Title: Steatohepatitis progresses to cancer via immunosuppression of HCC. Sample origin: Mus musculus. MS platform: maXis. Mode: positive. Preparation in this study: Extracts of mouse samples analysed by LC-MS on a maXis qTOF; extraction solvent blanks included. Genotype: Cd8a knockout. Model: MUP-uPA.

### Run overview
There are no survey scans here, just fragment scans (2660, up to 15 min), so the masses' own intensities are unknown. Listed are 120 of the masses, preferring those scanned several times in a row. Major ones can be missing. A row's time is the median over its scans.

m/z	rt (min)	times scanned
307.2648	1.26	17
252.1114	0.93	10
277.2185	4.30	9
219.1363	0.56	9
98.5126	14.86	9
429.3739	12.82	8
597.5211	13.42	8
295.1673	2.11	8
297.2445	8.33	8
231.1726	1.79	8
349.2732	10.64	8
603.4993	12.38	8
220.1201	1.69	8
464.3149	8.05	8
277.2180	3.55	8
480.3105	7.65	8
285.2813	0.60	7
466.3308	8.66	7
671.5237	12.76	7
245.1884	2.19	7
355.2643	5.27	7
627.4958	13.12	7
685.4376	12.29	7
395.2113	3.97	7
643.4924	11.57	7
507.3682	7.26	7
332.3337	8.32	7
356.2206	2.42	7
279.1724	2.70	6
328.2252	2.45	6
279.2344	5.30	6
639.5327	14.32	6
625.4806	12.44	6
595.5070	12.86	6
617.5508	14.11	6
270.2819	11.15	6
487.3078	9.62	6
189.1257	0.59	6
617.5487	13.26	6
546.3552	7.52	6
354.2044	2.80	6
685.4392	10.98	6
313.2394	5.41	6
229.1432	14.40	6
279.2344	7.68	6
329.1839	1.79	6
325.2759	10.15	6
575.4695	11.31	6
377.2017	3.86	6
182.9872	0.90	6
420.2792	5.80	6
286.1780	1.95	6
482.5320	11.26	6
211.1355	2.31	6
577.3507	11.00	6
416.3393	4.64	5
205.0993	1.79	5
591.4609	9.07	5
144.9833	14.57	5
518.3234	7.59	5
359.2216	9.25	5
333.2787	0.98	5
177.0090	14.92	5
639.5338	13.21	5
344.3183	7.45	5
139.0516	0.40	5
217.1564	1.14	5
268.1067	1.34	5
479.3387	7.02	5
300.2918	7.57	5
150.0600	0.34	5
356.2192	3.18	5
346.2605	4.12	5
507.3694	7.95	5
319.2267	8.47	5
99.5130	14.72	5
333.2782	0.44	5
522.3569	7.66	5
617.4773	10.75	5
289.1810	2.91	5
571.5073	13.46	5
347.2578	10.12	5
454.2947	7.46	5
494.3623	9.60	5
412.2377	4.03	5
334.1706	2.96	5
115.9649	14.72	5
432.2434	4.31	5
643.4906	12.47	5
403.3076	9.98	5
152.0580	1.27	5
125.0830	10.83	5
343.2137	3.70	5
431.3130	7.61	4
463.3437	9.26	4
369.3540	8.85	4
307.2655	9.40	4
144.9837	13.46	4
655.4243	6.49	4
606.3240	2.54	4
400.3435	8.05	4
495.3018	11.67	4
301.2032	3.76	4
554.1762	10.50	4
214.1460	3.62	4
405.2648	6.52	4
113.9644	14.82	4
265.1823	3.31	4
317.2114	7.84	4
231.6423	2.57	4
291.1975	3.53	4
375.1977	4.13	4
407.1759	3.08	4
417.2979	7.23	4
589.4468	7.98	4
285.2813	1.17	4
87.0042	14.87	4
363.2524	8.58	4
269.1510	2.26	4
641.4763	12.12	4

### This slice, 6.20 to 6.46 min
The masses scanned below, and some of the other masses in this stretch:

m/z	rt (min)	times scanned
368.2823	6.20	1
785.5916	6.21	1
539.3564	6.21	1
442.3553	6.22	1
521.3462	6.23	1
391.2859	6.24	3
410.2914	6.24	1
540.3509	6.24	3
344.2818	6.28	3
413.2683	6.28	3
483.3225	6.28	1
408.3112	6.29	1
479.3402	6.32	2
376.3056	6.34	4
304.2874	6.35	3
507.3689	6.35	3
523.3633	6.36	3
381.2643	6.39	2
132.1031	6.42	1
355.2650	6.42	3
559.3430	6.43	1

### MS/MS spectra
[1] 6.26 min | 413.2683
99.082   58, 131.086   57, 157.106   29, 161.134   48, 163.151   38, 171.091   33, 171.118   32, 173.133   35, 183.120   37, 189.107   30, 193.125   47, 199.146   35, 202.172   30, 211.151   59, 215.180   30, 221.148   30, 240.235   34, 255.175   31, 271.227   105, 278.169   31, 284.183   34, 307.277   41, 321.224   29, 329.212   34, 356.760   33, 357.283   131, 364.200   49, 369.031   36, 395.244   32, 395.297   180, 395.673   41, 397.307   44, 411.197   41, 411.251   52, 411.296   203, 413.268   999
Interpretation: Ion formula probably C24H38NaO4+. A better scan would help confirm this.

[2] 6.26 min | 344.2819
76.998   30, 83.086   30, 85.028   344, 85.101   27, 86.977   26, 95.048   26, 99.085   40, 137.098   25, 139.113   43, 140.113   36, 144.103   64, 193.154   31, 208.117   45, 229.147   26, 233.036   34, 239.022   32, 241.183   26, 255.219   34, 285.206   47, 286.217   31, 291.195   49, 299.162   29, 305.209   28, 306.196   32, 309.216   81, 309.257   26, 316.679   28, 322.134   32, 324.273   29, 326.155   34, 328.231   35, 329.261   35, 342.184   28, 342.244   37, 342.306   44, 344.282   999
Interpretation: Composition C19H38NO4+; not identified further. (p = 0.96). Class: Fatty Acyls. A better scan would help confirm this.
Peak formulas, by exact mass:
344.282 precursor
285.206 C16H29O4+
144.103 C7H14NO2+
95.048 C6H7O+
85.101 C6H13+
85.028 C4H5O2+
83.086 C6H11+

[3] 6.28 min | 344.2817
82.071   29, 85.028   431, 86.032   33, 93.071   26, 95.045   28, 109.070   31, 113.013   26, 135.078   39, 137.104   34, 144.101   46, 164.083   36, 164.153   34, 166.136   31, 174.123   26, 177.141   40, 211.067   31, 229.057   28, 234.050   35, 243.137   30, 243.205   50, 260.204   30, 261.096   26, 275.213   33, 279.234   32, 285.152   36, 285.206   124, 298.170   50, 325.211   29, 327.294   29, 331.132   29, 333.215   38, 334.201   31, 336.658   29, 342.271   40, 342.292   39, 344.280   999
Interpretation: Ion formula probably C19H38NO4+. (p = 0.86). Class: Fatty Acyls.
Peak formulas, by exact mass:
344.280 precursor
285.206 C16H29O4+
279.234 C18H31O2+
144.101 C7H14NO2+
93.071 C7H9+
85.028 C4H5O2+

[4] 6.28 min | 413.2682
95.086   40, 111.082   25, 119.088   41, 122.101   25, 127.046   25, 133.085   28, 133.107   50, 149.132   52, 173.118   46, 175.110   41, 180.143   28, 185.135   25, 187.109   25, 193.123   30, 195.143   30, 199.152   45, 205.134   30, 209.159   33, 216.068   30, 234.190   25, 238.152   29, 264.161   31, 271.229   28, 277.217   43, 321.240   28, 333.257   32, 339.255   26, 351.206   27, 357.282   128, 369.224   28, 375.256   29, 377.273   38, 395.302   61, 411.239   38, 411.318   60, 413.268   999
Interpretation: Ion formula probably C24H38NaO4+. A better scan would help confirm this.

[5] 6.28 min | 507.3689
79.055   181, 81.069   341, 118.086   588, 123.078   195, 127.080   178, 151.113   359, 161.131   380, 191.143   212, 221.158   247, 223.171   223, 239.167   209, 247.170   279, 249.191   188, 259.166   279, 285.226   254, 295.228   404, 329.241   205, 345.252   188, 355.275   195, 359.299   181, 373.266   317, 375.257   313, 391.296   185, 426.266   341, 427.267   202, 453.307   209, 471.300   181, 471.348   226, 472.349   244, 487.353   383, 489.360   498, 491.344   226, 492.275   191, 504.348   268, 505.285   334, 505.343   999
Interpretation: Ion formula probably C30H51O6+.

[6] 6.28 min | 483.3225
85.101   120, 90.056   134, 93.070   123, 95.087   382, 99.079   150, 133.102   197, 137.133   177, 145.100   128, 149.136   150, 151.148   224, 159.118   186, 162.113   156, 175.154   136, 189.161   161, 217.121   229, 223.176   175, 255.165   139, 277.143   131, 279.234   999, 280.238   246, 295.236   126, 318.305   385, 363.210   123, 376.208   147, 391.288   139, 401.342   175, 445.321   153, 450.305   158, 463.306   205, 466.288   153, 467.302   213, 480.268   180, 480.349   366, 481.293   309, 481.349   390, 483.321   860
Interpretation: Small ions: 137.133 C10H17+, 133.102 C10H13+, 95.087 C7H11+, 93.070 C7H9+, 90.056 C3H8NO2+, 85.101 C6H13+.

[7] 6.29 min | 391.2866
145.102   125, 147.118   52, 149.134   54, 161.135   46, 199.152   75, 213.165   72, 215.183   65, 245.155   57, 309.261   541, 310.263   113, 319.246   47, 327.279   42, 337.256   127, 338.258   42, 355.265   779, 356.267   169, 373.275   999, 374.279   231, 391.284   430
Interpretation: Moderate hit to 12-Ketolithocholic acid, CC(CCC(=O)O)C1CCC2C3CCC4CC(O)CCC4(C)C3CC(=O)C12C; C24H38O4 as [M+H]+. The formula is firmer than the structure. Belongs to Steroids and steroid derivatives.
Peak formulas, by exact mass:
373.275 C24H37O3+
355.265 C24H35O2+
309.261 C23H33+
245.155 C16H21O2+
213.165 C16H21+
145.102 C11H13+

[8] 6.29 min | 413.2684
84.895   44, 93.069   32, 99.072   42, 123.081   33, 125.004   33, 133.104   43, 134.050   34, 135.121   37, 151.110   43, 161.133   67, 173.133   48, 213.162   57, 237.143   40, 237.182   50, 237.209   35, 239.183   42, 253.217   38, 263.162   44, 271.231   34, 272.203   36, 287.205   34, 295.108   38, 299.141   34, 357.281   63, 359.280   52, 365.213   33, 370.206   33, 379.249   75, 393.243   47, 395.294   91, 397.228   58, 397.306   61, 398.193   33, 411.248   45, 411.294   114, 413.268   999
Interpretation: Appears at about the same time as scan 7, and together they fit one molecule, C24H38O4, as [M+H]+ there and [M+Na]+ here. That would make the ion C24H38NaO4+.

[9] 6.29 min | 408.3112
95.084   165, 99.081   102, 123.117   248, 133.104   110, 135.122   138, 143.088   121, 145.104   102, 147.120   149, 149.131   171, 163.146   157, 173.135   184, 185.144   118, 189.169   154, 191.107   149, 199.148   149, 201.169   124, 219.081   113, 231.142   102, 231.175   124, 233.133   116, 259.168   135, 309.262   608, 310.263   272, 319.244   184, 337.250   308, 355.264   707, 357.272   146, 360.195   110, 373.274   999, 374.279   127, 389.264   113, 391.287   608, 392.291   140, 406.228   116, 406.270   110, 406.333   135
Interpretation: Appears at about the same time as scan 7, and together they fit one molecule, C24H38O4, as [M+H]+ there and [M+NH4]+ here. The ion is then C24H42NO4+.
Possible structures for C24H38O4 [M+NH4]+ (probability):
3a,7k-chenodeoxy-cholic-acid, CC(CCC(=O)O)C1CCC2C3C(=O)CC4CC(O)CCC4(C)C3CCC12C, p=0.10
7beta-Hydroxy-12-oxo-5beta-cholan-24-oic Acid, CC(CCC(=O)O)C1CCC2C3C(O)CC4CCCCC4(C)C3CC(=O)C12C, p=0.08
12-Ketolithocholic acid, CC(CCC(=O)O)C1CCC2C3CCC4CC(O)CCC4(C)C3CC(=O)C12C, p=0.06
none of these, p=0.76
Peak formulas, by exact mass:
391.287 C24H39O4+
373.274 C24H37O3+
355.264 C24H35O2+
337.250 C24H33O+
319.244 C24H31+
231.175 C16H23O+
199.148 C15H19+
191.107 C12H15O2+
163.146 C12H19+
149.131 C11H17+
123.117 C9H15+
99.081 C6H11O+
95.084 C7H11+

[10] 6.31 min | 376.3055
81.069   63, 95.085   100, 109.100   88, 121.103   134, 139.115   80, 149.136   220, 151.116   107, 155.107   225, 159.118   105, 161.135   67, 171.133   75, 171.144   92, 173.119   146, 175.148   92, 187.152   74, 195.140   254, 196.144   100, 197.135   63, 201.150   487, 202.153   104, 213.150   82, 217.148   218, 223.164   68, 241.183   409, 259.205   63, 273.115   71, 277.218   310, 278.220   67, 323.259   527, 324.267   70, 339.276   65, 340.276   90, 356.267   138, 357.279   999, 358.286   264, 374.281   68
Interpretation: Composition C20H42NO5+; not identified further. Some main peaks are unassigned, so the spectrum may be mixed.

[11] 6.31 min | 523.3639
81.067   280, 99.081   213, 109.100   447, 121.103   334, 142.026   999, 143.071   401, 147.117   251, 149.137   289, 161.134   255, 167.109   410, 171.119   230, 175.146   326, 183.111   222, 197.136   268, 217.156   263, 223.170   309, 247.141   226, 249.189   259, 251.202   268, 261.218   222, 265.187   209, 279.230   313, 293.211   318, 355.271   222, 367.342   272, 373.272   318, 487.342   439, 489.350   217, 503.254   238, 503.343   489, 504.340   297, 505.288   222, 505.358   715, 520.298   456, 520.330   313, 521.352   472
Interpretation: Neutral losses: 2 H2O to 487.342. Small ions: 121.103 C9H13+.

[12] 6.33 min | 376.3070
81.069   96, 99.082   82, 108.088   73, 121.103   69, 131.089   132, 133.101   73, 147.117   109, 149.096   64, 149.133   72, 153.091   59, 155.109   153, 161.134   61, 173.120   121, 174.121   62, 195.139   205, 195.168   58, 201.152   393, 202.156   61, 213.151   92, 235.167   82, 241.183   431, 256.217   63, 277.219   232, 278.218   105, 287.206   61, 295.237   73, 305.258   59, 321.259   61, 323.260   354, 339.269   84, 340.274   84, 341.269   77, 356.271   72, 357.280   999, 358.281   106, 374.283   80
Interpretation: Composition C20H42NO5+; not identified further. Some main peaks are unassigned, so the spectrum may be mixed.

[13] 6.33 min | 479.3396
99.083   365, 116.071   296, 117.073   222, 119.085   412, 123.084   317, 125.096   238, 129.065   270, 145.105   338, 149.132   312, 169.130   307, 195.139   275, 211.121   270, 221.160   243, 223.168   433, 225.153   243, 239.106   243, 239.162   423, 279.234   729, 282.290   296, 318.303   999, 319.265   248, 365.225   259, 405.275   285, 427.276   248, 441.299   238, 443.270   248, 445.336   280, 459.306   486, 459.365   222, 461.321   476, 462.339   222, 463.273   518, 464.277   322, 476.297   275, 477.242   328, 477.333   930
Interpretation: Small ions: 116.071 C5H10NO2+.

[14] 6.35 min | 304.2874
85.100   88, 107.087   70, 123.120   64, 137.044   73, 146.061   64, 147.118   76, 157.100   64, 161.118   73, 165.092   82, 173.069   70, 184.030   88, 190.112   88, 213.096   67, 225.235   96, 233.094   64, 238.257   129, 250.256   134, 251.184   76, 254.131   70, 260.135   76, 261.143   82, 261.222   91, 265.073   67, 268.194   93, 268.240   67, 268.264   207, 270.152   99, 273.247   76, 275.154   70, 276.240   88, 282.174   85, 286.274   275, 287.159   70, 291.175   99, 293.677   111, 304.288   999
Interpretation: Neutral losses: 2 H2O to 268.264, 3 H2O to 250.256. Small ions: 85.100 C6H13+.

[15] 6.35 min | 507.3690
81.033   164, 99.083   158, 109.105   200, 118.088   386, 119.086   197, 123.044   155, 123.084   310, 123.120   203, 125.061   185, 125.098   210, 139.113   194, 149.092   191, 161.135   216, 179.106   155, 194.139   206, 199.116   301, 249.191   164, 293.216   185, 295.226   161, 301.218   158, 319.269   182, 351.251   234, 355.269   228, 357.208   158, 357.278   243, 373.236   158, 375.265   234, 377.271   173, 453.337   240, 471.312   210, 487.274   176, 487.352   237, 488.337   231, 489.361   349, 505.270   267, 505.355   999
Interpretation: Ion formula probably C30H51O6+.

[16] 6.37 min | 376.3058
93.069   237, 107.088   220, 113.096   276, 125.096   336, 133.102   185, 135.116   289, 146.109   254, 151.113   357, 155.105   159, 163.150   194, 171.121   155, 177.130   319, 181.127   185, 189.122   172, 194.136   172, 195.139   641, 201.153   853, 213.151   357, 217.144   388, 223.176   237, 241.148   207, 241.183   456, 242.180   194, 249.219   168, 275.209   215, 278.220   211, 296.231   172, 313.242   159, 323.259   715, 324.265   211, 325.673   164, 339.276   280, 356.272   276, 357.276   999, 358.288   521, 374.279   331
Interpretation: Ion formula probably C20H42NO5+. A better scan would help confirm this.

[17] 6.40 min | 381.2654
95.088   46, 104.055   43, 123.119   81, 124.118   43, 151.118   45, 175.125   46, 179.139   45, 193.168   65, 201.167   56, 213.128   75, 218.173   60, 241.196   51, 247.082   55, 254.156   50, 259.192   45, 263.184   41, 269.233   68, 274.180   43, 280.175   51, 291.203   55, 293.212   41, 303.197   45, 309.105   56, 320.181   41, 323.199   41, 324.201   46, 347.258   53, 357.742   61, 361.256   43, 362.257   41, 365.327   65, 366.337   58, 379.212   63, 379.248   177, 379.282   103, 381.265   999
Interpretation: Ion formula probably C22H37O5+. A better scan would help confirm this.

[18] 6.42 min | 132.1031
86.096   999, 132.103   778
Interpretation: Likely formula C6H13NO2 ([M+H]+, ion C6H14NO2+). (p = 0.99). Class: Carboxylic acids and derivatives.
Possible structures for C6H13NO2 [M+H]+ (probability):
2-(propylamino)propanoic acid, CCCNC(C)C(=O)O, p=0.07
Leucine, CC(C)CC(N)C(=O)O, p=0.07
none of these, p=0.86
Peak formulas, by exact mass:
132.103 precursor
86.096 C5H12N+

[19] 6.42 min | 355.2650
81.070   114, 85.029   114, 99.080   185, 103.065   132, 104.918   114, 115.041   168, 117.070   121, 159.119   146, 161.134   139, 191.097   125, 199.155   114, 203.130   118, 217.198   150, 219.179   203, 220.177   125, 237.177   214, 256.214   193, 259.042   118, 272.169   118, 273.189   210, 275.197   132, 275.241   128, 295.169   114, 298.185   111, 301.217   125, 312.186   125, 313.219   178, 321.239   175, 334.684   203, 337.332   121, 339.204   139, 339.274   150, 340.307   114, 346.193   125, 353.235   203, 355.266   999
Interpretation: Ion formula probably C24H35O2+. A better scan would help confirm this. Some main peaks are unassigned, so the spectrum may be mixed.

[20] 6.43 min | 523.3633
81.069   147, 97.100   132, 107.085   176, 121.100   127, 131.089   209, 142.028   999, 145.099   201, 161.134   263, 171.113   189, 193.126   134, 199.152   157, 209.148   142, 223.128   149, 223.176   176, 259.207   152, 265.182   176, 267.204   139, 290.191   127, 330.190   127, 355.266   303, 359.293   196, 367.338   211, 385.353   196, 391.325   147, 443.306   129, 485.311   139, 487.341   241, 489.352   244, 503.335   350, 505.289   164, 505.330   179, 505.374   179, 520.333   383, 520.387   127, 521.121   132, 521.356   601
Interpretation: Neutral losses: 2 H2O to 487.341, C5H8O4 to 391.325. Small ions: 97.100 C7H13+.

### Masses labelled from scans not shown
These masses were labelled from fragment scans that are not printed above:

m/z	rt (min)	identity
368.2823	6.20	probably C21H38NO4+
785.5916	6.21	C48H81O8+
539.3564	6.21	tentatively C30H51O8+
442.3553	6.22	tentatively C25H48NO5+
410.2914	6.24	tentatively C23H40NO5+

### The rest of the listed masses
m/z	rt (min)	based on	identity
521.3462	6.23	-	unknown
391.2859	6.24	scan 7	tentatively 12-Ketolithocholic acid or an isomer, C24H38O4 [M+H]+
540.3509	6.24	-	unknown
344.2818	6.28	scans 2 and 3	probably C19H38NO4+
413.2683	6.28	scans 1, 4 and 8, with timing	probably [M+Na]+ of the molecule that gives 391.2859 (tentatively 12-Ketolithocholic acid or an isomer)
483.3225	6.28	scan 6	unknown
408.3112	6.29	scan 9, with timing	probably [M+NH4]+ of the molecule that gives 391.2859 (tentatively 12-Ketolithocholic acid or an isomer)
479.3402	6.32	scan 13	unknown
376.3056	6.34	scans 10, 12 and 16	probably C20H42NO5+ (the spectrum may be mixed)
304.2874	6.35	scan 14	unknown
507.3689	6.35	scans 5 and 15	tentatively C30H51O6+
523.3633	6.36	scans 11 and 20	unknown
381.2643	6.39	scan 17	tentatively C22H37O5+
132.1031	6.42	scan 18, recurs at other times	probably C6H13NO2 [M+H]+ (perhaps background, or a peak's tail)
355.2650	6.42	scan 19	tentatively C24H35O2+ (the spectrum may be mixed)
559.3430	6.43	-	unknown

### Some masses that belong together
- At 6.24 min, 3 masses probably come from one molecule, tentatively 12-Ketolithocholic acid or an isomer (C24H38O4): 391.2859 [M+H]+, 413.2683 [M+Na]+ and 408.3112 [M+NH4]+.